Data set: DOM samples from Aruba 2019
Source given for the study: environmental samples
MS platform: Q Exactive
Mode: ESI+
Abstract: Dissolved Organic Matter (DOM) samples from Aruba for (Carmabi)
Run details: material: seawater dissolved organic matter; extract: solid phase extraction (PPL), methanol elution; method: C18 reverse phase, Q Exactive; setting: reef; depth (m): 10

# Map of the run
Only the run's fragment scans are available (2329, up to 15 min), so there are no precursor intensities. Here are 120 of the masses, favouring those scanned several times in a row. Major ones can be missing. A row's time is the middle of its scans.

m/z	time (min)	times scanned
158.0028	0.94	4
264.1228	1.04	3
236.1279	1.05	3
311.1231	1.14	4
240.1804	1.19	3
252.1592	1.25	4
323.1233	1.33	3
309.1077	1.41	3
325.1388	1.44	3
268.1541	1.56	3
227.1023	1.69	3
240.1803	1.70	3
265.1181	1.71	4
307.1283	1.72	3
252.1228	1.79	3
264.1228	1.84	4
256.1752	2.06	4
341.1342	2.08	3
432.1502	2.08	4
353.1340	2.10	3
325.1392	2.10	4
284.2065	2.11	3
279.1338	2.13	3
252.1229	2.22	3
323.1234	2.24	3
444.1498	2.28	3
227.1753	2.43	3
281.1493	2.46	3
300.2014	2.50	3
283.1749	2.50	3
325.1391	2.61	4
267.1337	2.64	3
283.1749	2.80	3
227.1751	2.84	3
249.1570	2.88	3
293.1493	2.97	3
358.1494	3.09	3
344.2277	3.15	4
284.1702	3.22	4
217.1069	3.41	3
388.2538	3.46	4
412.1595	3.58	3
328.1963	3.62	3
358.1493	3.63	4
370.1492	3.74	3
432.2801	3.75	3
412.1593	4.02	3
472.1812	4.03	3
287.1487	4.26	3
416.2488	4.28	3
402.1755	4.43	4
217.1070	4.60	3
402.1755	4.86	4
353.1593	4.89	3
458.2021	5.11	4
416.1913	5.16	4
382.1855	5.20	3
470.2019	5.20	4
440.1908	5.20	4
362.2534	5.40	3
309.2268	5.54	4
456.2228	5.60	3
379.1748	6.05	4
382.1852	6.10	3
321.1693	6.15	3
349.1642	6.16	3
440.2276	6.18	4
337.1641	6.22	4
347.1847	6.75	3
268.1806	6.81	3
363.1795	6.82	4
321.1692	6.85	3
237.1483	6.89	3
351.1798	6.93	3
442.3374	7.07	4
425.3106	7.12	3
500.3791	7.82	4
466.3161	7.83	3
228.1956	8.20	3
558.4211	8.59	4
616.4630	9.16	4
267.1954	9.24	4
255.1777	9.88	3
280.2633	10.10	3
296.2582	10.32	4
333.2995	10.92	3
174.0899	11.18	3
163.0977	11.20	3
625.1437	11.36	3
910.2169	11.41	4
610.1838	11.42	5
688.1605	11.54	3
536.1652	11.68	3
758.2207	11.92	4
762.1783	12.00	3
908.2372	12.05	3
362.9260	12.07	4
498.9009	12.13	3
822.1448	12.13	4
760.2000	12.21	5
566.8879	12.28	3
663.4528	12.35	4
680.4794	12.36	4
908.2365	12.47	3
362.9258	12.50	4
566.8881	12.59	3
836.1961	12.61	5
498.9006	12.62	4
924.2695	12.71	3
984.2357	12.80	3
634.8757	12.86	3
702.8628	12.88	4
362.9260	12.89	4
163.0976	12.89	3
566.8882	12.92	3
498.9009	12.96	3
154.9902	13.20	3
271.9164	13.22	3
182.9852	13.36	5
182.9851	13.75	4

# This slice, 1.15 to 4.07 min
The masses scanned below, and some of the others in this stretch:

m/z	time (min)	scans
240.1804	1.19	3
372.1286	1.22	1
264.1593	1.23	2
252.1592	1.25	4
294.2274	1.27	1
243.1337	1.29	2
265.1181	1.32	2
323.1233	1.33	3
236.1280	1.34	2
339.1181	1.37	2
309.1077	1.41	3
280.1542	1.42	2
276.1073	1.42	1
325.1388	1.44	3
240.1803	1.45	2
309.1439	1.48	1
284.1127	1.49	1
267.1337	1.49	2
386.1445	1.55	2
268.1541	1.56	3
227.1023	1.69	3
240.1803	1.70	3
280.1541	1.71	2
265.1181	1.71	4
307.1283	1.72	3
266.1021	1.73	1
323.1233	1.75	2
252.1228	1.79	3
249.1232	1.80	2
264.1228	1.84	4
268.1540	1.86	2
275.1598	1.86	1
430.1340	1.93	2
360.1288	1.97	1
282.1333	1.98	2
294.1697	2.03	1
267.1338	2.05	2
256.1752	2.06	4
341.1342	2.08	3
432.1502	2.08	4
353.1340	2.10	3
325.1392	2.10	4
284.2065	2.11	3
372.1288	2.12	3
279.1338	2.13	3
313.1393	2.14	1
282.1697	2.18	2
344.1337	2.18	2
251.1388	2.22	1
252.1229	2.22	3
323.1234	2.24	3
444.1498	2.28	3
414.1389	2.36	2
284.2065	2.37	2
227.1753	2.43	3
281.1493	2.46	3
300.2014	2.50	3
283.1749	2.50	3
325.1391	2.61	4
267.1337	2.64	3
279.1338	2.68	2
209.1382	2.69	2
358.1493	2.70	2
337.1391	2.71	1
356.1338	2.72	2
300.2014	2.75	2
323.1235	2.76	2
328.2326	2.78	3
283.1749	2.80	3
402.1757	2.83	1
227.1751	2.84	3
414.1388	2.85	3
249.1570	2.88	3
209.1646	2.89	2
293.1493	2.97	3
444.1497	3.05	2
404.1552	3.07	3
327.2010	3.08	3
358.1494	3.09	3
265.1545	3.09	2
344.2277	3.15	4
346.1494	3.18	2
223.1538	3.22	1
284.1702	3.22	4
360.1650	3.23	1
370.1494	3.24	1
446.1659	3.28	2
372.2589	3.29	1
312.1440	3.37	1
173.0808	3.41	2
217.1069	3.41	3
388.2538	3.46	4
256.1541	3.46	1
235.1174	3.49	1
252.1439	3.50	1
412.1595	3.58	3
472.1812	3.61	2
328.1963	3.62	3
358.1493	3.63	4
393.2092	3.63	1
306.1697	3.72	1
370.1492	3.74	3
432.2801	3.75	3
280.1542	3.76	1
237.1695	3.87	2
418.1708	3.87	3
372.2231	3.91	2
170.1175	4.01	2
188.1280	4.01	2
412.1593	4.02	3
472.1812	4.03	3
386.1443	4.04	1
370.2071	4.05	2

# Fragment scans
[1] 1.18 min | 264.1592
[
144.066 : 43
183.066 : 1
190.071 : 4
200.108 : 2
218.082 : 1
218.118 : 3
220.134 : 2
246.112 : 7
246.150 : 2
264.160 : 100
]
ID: Ion formula C15H22NO3+; adduct and structure open.
Fragment ions: m/z 264.160 precursor; m/z 220.134 C13H18NO2+; m/z 218.118 C13H16NO2+; m/z 200.108 C13H14NO+; m/z 144.066 C6H10NO3+

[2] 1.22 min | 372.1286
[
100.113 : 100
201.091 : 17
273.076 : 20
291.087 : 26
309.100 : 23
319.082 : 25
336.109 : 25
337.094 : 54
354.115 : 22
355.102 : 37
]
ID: Ion formula C16H22NO9+; adduct and structure open.
Fragment ions: m/z 355.102 C16H19O9+; m/z 336.109 C16H18NO7+; m/z 319.082 C16H15O7+; m/z 291.087 C15H15O6+; m/z 273.076 C15H13O5+; m/z 201.091 C13H13O2+

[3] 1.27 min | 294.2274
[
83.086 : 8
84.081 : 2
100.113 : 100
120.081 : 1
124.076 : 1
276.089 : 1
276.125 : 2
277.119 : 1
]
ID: Likely formula C14H31NO5 ([M+H]+, ion C14H32NO5+).
Fragment ions: m/z 100.113 C6H14N+; m/z 83.086 C6H11+
Possible structures for C14H31NO5 [M+H]+ (probability): NCCCCCCOCCOCCOCCOCCO (in silico): 0.14; not listed: 0.86

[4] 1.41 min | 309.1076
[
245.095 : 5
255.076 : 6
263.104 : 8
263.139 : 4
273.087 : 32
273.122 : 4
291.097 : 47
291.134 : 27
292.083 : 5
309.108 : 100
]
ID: Ion formula C14H17N2O6+; adduct and structure open.
Fragment ions: m/z 309.108 precursor; m/z 292.083 C14H14NO6+; m/z 291.097 C14H15N2O5+; m/z 273.087 C14H13N2O4+; m/z 263.104 C13H15N2O4+; m/z 255.076 C14H11N2O3+

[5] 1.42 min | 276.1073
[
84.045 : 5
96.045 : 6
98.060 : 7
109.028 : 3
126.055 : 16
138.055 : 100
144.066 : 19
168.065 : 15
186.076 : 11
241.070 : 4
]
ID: Ion formula C11H18NO7+; adduct and structure open. Likely class: Organooxygen compounds.
Fragment ions: m/z 186.076 C8H12NO4+; m/z 168.065 C8H10NO3+; m/z 144.066 C6H10NO3+; m/z 138.055 C7H8NO2+; m/z 126.055 C6H8NO2+; m/z 98.060 C5H8NO+; m/z 96.045 C5H6NO+; m/z 84.045 C4H6NO+

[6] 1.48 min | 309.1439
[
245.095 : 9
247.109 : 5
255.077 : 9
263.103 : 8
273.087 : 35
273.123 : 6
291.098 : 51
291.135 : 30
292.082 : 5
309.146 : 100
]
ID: Ion formula C15H21N2O5+; adduct and structure open. A better scan would help confirm this.

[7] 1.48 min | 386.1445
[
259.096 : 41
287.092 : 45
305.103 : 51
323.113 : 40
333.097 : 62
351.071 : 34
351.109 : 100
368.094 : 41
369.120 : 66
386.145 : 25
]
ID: Ion formula C17H24NO9+; adduct and structure open.
Fragment ions: m/z 386.145 precursor; m/z 333.097 C17H17O7+; m/z 323.113 C16H19O7+; m/z 305.103 C16H17O6+; m/z 287.092 C16H15O5+; m/z 259.096 C15H15O4+

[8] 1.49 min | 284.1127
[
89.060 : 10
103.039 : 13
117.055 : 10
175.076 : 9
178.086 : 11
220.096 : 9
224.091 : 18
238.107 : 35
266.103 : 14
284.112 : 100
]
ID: Likely formula C13H17NO6 ([M+H]+, ion C13H18NO6+).
Fragment ions: m/z 284.112 precursor; m/z 266.103 C13H16NO5+; m/z 238.107 C12H16NO4+; m/z 224.091 C11H14NO4+; m/z 220.096 C12H14NO3+; m/z 178.086 C10H12NO2+; m/z 175.076 C11H11O2+; m/z 117.055 C5H9O3+; m/z 103.039 C4H7O3+; m/z 89.060 C4H9O2+

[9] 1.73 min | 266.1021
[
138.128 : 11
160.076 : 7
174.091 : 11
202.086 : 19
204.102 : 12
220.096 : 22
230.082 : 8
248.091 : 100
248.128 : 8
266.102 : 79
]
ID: Likely formula C13H15NO5 ([M+H]+, ion C13H16NO5+).
Fragment ions: m/z 266.102 precursor; m/z 248.091 C13H14NO4+; m/z 230.082 C13H12NO3+; m/z 220.096 C12H14NO3+; m/z 204.102 C12H14NO2+; m/z 202.086 C12H12NO2+; m/z 174.091 C11H12NO+; m/z 160.076 C10H10NO+

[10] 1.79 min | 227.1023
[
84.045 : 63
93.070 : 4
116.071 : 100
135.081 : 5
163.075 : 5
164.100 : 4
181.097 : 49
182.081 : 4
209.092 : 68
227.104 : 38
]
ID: Level 3: C10H14N2O4 | [M+H]+ | PyroGlu-Pro or isomer | O=C1CCC(C(=O)N2CCCC2C(=O)O)N1.
Fragment ions: m/z 227.104 precursor; m/z 209.092 C10H13N2O3+; m/z 182.081 C9H12NO3+; m/z 181.097 C9H13N2O2+; m/z 116.071 C5H10NO2+; m/z 84.045 C4H6NO+

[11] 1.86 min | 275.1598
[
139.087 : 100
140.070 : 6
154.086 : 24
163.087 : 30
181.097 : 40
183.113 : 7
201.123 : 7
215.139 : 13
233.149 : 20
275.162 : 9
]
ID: Ion formula C12H23N2O5+; adduct and structure open.
Fragment ions: m/z 275.162 precursor; m/z 233.149 C10H21N2O4+; m/z 215.139 C10H19N2O3+; m/z 201.123 C9H17N2O3+; m/z 183.113 C9H15N2O2+; m/z 181.097 C9H13N2O2+; m/z 163.087 C9H11N2O+; m/z 154.086 C8H12NO2+; m/z 140.070 C7H10NO2+; m/z 139.087 C7H11N2O+

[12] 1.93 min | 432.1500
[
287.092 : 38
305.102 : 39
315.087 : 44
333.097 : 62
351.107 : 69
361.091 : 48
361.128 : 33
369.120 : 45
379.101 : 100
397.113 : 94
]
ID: Ion formula C18H26NO11+; adduct and structure open.
Fragment ions: m/z 397.113 C18H21O10+; m/z 369.120 C17H21O9+; m/z 361.091 C18H17O8+; m/z 351.107 C17H19O8+; m/z 333.097 C17H17O7+; m/z 315.087 C17H15O6+; m/z 305.102 C16H17O6+; m/z 287.092 C16H15O5+

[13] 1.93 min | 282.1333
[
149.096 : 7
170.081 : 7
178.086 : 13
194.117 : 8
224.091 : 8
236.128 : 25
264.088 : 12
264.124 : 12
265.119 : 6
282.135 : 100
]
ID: Likely formula C14H19NO5 ([M+H]+, ion C14H20NO5+).
Fragment ions: m/z 282.135 precursor; m/z 264.124 C14H18NO4+; m/z 236.128 C13H18NO3+; m/z 224.091 C11H14NO4+; m/z 194.117 C11H16NO2+; m/z 178.086 C10H12NO2+; m/z 170.081 C8H12NO3+; m/z 149.096 C10H13O+

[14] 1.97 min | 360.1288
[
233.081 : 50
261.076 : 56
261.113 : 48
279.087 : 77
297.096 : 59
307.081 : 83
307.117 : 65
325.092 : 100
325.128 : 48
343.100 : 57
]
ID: Ion formula C15H22NO9+; adduct and structure open.
Fragment ions: m/z 325.092 C15H17O8+; m/z 307.081 C15H15O7+; m/z 279.087 C14H15O6+; m/z 261.076 C14H13O5+; m/z 233.081 C13H13O4+

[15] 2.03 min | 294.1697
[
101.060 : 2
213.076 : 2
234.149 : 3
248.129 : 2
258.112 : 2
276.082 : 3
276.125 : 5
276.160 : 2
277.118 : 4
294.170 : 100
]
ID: Ion formula probably C16H24NO4+.
Fragment ions: m/z 294.170 precursor; m/z 276.160 C16H22NO3+; m/z 248.129 C14H18NO3+; m/z 234.149 C14H20NO2+; m/z 101.060 C5H9O2+

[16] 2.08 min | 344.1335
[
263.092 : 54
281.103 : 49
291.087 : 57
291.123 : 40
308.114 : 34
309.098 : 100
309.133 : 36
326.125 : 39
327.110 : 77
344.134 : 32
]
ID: Ion formula C15H22NO8+; adduct and structure open.
Fragment ions: m/z 344.134 precursor; m/z 326.125 C15H20NO7+; m/z 309.098 C15H17O7+; m/z 308.114 C15H18NO6+; m/z 291.087 C15H15O6+; m/z 263.092 C14H15O5+

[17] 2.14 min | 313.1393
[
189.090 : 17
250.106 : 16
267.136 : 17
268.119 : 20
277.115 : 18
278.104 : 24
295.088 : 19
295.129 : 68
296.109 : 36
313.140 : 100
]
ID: Ion formula C14H21N2O6+; adduct and structure open.
Fragment ions: m/z 313.140 precursor; m/z 295.129 C14H19N2O5+; m/z 278.104 C14H16NO5+; m/z 268.119 C13H18NO5+; m/z 189.090 C12H13O2+

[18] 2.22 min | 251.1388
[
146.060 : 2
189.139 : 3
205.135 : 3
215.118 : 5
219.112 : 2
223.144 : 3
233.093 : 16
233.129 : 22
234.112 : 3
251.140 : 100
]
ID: Ion formula C13H19N2O3+; adduct and structure open.
Fragment ions: m/z 251.140 precursor; m/z 234.112 C13H16NO3+; m/z 233.129 C13H17N2O2+; m/z 223.144 C12H19N2O2+; m/z 219.112 C12H15N2O2+; m/z 215.118 C13H15N2O+; m/z 189.139 C12H17N2+; m/z 146.060 C9H8NO+

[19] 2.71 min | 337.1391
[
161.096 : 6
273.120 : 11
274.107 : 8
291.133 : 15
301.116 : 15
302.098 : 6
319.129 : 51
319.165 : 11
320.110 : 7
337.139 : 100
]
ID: Ion formula C16H21N2O6+; adduct and structure open.
Fragment ions: m/z 337.139 precursor; m/z 319.129 C16H19N2O5+; m/z 274.107 C15H16NO4+; m/z 273.120 C12H19NO6+•; m/z 161.096 C11H13O+

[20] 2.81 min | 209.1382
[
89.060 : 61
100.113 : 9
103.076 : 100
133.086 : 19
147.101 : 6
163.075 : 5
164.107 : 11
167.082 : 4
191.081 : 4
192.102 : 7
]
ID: Likely formula C9H20O5 ([M+H]+, ion C9H21O5+).
Fragment ions: m/z 147.101 C7H15O3+; m/z 133.086 C6H13O3+; m/z 103.076 C5H11O2+; m/z 89.060 C4H9O2+
Possible structures for C9H20O5 [M+H]+ (probability): COCCOCCOCCOCCO: 0.44; not listed: 0.56

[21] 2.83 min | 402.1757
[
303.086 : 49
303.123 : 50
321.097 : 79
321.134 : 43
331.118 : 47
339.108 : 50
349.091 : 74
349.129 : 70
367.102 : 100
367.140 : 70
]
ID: Likely formula C18H24O9 ([M+NH4]+, ion C18H28NO9+).
Fragment ions: m/z 367.140 C18H23O8+; m/z 349.129 C18H21O7+; m/z 339.108 C16H19O8+; m/z 331.118 C18H19O6+; m/z 321.134 C17H21O6+; m/z 321.097 C16H17O7+; m/z 303.123 C17H19O5+; m/z 303.086 C16H15O6+

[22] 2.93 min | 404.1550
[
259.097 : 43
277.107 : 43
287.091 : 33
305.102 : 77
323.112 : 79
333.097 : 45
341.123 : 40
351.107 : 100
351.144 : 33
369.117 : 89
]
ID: Likely formula C17H22O10 ([M+NH4]+, ion C17H26NO10+).
Fragment ions: m/z 351.107 C17H19O8+; m/z 341.123 C16H21O8+; m/z 333.097 C17H17O7+; m/z 323.112 C16H19O7+; m/z 305.102 C16H17O6+; m/z 287.091 C16H15O5+; m/z 277.107 C15H17O5+; m/z 259.097 C15H15O4+

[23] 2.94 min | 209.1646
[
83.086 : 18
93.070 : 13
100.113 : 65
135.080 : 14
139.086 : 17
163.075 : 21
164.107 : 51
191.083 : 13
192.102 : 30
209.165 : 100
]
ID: Ion formula C12H21N2O+; adduct and structure open.
Fragment ions: m/z 209.165 precursor; m/z 164.107 C10H14NO+; m/z 139.086 C7H11N2O+; m/z 135.080 C9H11O+; m/z 100.113 C6H14N+; m/z 93.070 C7H9+; m/z 83.086 C6H11+

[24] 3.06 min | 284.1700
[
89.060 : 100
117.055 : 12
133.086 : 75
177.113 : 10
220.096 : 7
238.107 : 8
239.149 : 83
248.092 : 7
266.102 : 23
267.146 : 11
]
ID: Likely formula C11H22O7 ([M+NH4]+, ion C11H26NO7+).
Fragment ions: m/z 239.149 C10H23O6+; m/z 177.113 C8H17O4+; m/z 133.086 C6H13O3+; m/z 117.055 C5H9O3+; m/z 89.060 C4H9O2+
Possible structures for C11H22O7 [M+NH4]+ (probability): O=COCCOCCOCCOCCOCCO (in silico): 0.10; COC(=O)COCCOCCOCCOCCO: 0.04; not listed: 0.86

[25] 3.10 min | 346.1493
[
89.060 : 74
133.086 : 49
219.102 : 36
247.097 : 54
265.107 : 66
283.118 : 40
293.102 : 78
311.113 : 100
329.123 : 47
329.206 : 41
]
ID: Likely formula C15H20O8 ([M+NH4]+, ion C15H24NO8+).
Fragment ions: m/z 329.123 C15H21O8+; m/z 311.113 C15H19O7+; m/z 293.102 C15H17O6+; m/z 283.118 C14H19O6+; m/z 265.107 C14H17O5+; m/z 247.097 C14H15O4+; m/z 219.102 C13H15O3+; m/z 133.086 C6H13O3+; m/z 89.060 C4H9O2+

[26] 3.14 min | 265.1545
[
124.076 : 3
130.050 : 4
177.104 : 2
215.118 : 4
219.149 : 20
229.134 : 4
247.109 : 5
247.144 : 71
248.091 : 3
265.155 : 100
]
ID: Ion formula C14H21N2O3+; adduct and structure open.
Fragment ions: m/z 265.155 precursor; m/z 247.144 C14H19N2O2+; m/z 229.134 C14H17N2O+; m/z 219.149 C13H19N2O+; m/z 215.118 C13H15N2O+; m/z 130.050 C5H8NO3+

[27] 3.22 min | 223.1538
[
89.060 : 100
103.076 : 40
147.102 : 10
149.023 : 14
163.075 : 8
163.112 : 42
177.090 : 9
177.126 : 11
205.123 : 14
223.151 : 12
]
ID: Likely formula C10H22O5 ([M+H]+, ion C10H23O5+).
Fragment ions: m/z 147.102 C7H15O3+; m/z 103.076 C5H11O2+; m/z 89.060 C4H9O2+
Possible structures for C10H22O5 [M+H]+ (probability): CC(O)COC(C)COCCOCCO (in silico): 0.16; 2-[2-[2-(2-hydroxyethoxy)ethoxy]propoxy]propan-1-ol, CC(CO)OCC(C)OCCOCCO: 0.08; CC(CO)OC(C)COCCOCCO (in silico): 0.03; not listed: 0.73

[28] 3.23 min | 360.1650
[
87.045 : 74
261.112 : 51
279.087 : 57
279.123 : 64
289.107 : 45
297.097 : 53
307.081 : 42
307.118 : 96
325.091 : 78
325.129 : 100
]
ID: Likely formula C16H22O8 ([M+NH4]+, ion C16H26NO8+).
Fragment ions: m/z 325.129 C16H21O7+; m/z 307.118 C16H19O6+; m/z 297.097 C14H17O7+; m/z 289.107 C16H17O5+; m/z 279.123 C15H19O5+; m/z 279.087 C14H15O6+; m/z 261.112 C15H17O4+; m/z 87.045 C4H7O2+

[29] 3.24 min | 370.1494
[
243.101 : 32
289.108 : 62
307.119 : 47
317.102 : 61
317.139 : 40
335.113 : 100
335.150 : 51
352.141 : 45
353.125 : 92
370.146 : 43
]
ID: Ion formula C17H24NO8+; adduct and structure open.
Fragment ions: m/z 370.146 precursor; m/z 352.141 C17H22NO7+; m/z 335.113 C17H19O7+; m/z 317.102 C17H17O6+; m/z 307.119 C16H19O6+; m/z 289.108 C16H17O5+; m/z 243.101 C15H15O3+

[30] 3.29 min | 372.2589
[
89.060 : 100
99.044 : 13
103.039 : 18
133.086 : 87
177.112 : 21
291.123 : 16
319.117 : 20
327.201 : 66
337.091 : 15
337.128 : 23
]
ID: Likely formula C16H34O8 ([M+NH4]+, ion C16H38NO8+). Likely class: Organooxygen compounds.
Fragment ions: m/z 327.201 C14H31O8+; m/z 177.112 C8H17O4+; m/z 133.086 C6H13O3+; m/z 103.039 C4H7O3+; m/z 99.044 C5H7O2+; m/z 89.060 C4H9O2+
Possible structures for C16H34O8 [M+NH4]+ (probability): CCOCCOCCOCCOCCOCCOCCOCCO: 0.20; not listed: 0.80

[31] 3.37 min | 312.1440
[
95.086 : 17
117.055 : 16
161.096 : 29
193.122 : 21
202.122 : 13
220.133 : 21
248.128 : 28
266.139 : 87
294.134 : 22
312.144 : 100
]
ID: Likely formula C15H21NO6 ([M+H]+, ion C15H22NO6+).
Fragment ions: m/z 312.144 precursor; m/z 294.134 C15H20NO5+; m/z 266.139 C14H20NO4+; m/z 248.128 C14H18NO3+; m/z 220.133 C13H18NO2+; m/z 202.122 C13H16NO+; m/z 193.122 C12H17O2+; m/z 161.096 C11H13O+; m/z 117.055 C5H9O3+; m/z 95.086 C7H11+
Possible structures for C15H21NO6 [M+H]+ (probability): Domoic acid, CC(=CC=CC(C)C(=O)O)C1CNC(C(=O)O)C1CC(=O)O: 0.11; not listed: 0.89

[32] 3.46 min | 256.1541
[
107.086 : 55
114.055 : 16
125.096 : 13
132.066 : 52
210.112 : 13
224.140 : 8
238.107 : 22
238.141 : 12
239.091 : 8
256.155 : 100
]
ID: Ion formula C13H22NO4+; adduct and structure open.
Fragment ions: m/z 256.155 precursor; m/z 132.066 C5H10NO3+; m/z 125.096 C8H13O+; m/z 114.055 C5H8NO2+; m/z 107.086 C8H11+

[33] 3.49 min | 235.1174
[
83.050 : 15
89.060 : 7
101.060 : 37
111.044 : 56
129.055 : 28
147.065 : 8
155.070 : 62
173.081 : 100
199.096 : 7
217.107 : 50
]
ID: Tentatively 6-[2-(2-hydroxyethoxy)ethoxy]-6-oxohexanoic acid, O=C(O)CCCCC(=O)OCCOCCO (C10H18O6, [M+H]+).
Fragment ions: m/z 217.107 C10H17O5+; m/z 199.096 C10H15O4+; m/z 173.081 C8H13O4+; m/z 155.070 C8H11O3+; m/z 147.065 C6H11O4+; m/z 129.055 C6H9O3+; m/z 111.044 C6H7O2+; m/z 101.060 C5H9O2+; m/z 89.060 C4H9O2+; m/z 83.050 C5H7O+
Possible structures for C10H18O6 [M+H]+ (probability): 6-[2-(2-hydroxyethoxy)ethoxy]-6-oxohexanoic acid, O=C(O)CCCCC(=O)OCCOCCO: 0.53; bis(2-hydroxyethyl) hexanedioate, O=C(CCCCC(=O)OCCO)OCCO: 0.18; not listed: 0.29

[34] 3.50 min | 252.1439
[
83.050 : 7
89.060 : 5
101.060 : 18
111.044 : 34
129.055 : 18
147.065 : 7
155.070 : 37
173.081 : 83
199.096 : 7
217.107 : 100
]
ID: Elutes with scan 33, and the two masses fit one molecule, C10H18O6, as [M+H]+ there and [M+NH4]+ here. That would make the ion C10H22NO6+.
Fragment ions: m/z 217.107 C10H17O5+; m/z 199.096 C10H15O4+; m/z 173.081 C8H13O4+; m/z 155.070 C8H11O3+; m/z 147.065 C6H11O4+; m/z 129.055 C6H9O3+; m/z 111.044 C6H7O2+; m/z 101.060 C5H9O2+; m/z 89.060 C4H9O2+; m/z 83.050 C5H7O+

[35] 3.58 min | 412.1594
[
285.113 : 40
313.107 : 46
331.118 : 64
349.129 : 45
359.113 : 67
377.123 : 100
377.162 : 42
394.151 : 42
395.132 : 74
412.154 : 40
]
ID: Ion formula C19H26NO9+; adduct and structure open.
Fragment ions: m/z 394.151 C19H24NO8+; m/z 377.123 C19H21O8+; m/z 359.113 C19H19O7+; m/z 349.129 C18H21O7+; m/z 331.118 C18H19O6+; m/z 313.107 C18H17O5+; m/z 285.113 C17H17O4+

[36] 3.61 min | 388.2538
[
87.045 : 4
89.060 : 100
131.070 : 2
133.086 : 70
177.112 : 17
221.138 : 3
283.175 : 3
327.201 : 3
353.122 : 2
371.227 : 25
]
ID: Octaethylene glycol, OCCOCCOCCOCCOCCOCCOCCOCCO; C16H34O9, [M+NH4]+. No standard was run.
Fragment ions: m/z 371.227 C16H35O9+; m/z 177.112 C8H17O4+ from *CCOCCOCCOCCO; m/z 133.086 C6H13O3+ from *CCOCCOCCO; m/z 89.060 C4H9O2+ from *CCOCCO; m/z 87.045 C4H7O2+
Possible structures for C16H34O9 [M+NH4]+ (probability): Octaethylene glycol, OCCOCCOCCOCCOCCOCCOCCOCCO: 0.91; not listed: 0.09

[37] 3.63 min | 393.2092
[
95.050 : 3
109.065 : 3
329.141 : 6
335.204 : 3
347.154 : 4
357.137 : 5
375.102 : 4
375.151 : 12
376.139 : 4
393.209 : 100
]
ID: Ion formula C16H34NaO9+; adduct and structure open. This ion alone may not settle the call.

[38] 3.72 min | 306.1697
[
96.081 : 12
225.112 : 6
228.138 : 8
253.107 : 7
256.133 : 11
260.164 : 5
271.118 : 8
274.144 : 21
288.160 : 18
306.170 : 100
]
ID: Likely formula C17H23NO4 ([M+H]+, ion C17H24NO4+).
Fragment ions: m/z 306.170 precursor; m/z 288.160 C17H22NO3+; m/z 274.144 C16H20NO3+; m/z 260.164 C16H22NO2+; m/z 256.133 C16H18NO2+; m/z 228.138 C15H18NO+; m/z 225.112 C12H17O4+; m/z 96.081 C6H10N+

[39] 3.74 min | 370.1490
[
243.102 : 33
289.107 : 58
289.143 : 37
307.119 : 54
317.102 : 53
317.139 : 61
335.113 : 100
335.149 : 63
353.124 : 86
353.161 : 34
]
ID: Ion formula C17H24NO8+; adduct and structure open.
Fragment ions: m/z 353.124 C17H21O8+; m/z 335.113 C17H19O7+; m/z 317.102 C17H17O6+; m/z 307.119 C16H19O6+; m/z 289.107 C16H17O5+; m/z 243.102 C15H15O3+

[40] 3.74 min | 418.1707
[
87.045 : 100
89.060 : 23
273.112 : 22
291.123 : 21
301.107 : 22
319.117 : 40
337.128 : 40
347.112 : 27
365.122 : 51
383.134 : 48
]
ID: Likely formula C18H24O10 ([M+NH4]+, ion C18H28NO10+).
Fragment ions: m/z 383.134 C18H23O9+; m/z 365.122 C18H21O8+; m/z 347.112 C18H19O7+; m/z 337.128 C17H21O7+; m/z 319.117 C17H19O6+; m/z 301.107 C17H17O5+; m/z 291.123 C16H19O5+; m/z 273.112 C16H17O4+; m/z 89.060 C4H9O2+; m/z 87.045 C4H7O2+

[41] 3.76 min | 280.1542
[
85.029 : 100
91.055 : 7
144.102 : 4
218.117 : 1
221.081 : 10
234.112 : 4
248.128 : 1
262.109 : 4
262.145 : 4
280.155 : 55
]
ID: Ion formula C15H22NO4+; adduct and structure open.
Fragment ions: m/z 280.155 precursor; m/z 221.081 C12H13O4+; m/z 144.102 C7H14NO2+; m/z 91.055 C7H7+; m/z 85.029 C4H5O2+

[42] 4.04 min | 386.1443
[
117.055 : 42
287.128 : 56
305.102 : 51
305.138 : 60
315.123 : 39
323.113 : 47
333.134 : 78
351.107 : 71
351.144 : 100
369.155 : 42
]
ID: Likely formula C17H20O9 ([M+NH4]+, ion C17H24NO9+).
Fragment ions: m/z 323.113 C16H19O7+; m/z 305.102 C16H17O6+; m/z 117.055 C5H9O3+

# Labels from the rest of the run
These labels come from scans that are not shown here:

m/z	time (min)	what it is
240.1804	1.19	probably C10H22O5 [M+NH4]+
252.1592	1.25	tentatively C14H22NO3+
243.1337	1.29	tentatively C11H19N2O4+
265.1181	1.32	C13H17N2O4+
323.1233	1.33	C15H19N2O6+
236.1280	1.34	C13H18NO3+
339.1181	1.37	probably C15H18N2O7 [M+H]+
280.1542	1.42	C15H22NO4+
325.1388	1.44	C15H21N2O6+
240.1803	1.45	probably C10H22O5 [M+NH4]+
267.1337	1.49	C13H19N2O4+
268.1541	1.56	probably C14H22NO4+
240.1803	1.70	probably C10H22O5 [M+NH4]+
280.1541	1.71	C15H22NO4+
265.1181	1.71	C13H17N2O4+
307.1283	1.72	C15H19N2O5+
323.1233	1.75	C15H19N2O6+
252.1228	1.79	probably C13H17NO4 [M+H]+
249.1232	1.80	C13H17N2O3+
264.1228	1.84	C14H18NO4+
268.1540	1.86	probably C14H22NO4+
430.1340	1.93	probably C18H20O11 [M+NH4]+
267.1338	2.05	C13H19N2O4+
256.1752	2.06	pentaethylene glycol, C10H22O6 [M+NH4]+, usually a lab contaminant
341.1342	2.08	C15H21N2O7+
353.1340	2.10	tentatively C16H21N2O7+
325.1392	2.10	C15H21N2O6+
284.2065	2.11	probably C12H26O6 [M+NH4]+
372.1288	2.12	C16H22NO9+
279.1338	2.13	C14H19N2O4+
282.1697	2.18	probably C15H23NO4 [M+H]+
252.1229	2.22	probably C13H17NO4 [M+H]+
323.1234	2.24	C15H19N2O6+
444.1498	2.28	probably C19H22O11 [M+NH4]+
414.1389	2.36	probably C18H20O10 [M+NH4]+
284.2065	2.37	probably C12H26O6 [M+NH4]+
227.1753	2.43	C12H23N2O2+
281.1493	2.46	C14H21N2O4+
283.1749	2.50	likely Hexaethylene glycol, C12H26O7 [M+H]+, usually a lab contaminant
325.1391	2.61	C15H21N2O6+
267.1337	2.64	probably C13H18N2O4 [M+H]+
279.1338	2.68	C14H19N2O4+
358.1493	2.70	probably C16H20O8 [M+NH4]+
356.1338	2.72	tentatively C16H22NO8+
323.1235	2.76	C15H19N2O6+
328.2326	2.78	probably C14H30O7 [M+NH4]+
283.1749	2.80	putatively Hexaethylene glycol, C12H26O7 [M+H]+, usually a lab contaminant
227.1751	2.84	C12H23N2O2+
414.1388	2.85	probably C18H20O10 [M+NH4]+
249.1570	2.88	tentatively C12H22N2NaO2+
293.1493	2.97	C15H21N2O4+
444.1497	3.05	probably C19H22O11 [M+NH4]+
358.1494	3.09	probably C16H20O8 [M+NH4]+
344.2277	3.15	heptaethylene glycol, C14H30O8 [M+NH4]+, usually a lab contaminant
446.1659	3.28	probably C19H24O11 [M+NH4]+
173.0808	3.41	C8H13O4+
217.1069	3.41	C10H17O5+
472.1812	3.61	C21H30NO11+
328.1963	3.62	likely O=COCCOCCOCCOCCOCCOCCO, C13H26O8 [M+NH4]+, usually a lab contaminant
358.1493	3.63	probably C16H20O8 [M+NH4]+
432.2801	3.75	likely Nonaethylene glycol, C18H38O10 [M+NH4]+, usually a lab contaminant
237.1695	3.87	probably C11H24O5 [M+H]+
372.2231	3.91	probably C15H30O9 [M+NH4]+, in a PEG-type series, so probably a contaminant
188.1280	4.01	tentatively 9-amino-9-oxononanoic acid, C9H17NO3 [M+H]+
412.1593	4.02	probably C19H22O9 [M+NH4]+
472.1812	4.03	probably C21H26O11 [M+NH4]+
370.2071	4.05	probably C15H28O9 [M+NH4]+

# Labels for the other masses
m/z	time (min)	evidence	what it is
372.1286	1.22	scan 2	C16H22NO9+
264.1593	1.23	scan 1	C15H22NO3+
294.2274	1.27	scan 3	probably C14H31NO5 [M+H]+
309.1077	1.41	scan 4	C14H17N2O6+
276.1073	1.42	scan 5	C11H18NO7+
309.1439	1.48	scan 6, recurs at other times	probably C15H21N2O5+ (perhaps background, or a peak's tail)
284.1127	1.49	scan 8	probably C13H17NO6 [M+H]+
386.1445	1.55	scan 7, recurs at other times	C17H24NO9+ (perhaps background, or a peak's tail)
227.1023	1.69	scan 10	tentatively PyroGlu-Pro or an isomer, C10H14N2O4 [M+H]+
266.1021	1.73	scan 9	probably C13H15NO5 [M+H]+
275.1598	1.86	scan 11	C12H23N2O5+
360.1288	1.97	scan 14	C15H22NO9+
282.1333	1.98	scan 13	probably C14H19NO5 [M+H]+
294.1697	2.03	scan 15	tentatively C16H24NO4+
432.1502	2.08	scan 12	C18H26NO11+
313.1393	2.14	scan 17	C14H21N2O6+
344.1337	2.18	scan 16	C15H22NO8+
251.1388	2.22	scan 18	C13H19N2O3+
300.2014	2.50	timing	probably [M+NH4]+ of the molecule that gives 283.1749 (likely Hexaethylene glycol), usually a lab contaminant
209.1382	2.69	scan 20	probably C9H20O5 [M+H]+
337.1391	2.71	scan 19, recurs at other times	C16H21N2O6+ (perhaps background, or a peak's tail)
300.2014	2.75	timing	probably [M+NH4]+ of the molecule that gives 283.1749 (putatively Hexaethylene glycol), usually a lab contaminant
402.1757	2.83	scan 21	probably C18H24O9 [M+NH4]+
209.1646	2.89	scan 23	C12H21N2O+
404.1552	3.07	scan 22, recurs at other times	probably C17H22O10 [M+NH4]+ (perhaps background, or a peak's tail)
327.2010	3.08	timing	probably [M+H]+ of the molecule that gives 344.2277 (heptaethylene glycol), usually a lab contaminant
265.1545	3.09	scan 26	C14H21N2O3+
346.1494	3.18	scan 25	probably C15H20O8 [M+NH4]+
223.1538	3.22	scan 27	probably C10H22O5 [M+H]+
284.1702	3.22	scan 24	probably C11H22O7 [M+NH4]+, in a PEG-type series, so probably a contaminant
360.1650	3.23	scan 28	probably C16H22O8 [M+NH4]+
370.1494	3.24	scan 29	C17H24NO8+
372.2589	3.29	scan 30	probably C16H34O8 [M+NH4]+
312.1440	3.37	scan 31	probably C15H21NO6 [M+H]+
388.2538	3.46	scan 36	Octaethylene glycol, C16H34O9 [M+NH4]+, usually a lab contaminant
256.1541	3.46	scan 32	C13H22NO4+
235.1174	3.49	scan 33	tentatively 6-[2-(2-hydroxyethoxy)ethoxy]-6-oxohexanoic acid, C10H18O6 [M+H]+, usually a lab contaminant
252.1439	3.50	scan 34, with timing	probably [M+NH4]+ of the molecule that gives 235.1174 (C10H18O6), usually a lab contaminant
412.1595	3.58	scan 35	C19H26NO9+
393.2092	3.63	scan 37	probably C16H34NaO9+
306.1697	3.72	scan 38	probably C17H23NO4 [M+H]+
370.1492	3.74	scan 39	C17H24NO8+
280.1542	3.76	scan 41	C15H22NO4+
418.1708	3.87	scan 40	probably C18H24O10 [M+NH4]+
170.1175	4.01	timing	probably [M+H-H2O]+ of the molecule that gives 188.1280 (tentatively 9-amino-9-oxononanoic acid)
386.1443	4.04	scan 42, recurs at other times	probably C17H20O9 [M+NH4]+ (perhaps background, or a peak's tail)

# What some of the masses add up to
- At 2.50 min, 2 masses probably come from one molecule, likely Hexaethylene glycol (C12H26O7), usually a lab contaminant: 283.1749 [M+H]+ and 300.2014 [M+NH4]+.
- At 2.80 min, 2 masses probably come from one molecule, putatively Hexaethylene glycol (C12H26O7), usually a lab contaminant: 283.1749 [M+H]+ and 300.2014 [M+NH4]+.
- At 3.15 min, 2 masses probably come from one molecule, heptaethylene glycol (C14H30O8), usually a lab contaminant: 344.2277 [M+NH4]+ and 327.2010 [M+H]+.
- At 3.49 min, 2 masses probably come from one molecule, tentatively 6-[2-(2-hydroxyethoxy)ethoxy]-6-oxohexanoic acid (C10H18O6), usually a lab contaminant: 235.1174 [M+H]+ and 252.1439 [M+NH4]+.
- At 4.01 min, 2 masses probably come from one molecule, tentatively 9-amino-9-oxononanoic acid (C9H17NO3): 188.1280 [M+H]+ and 170.1175 [M+H-H2O]+.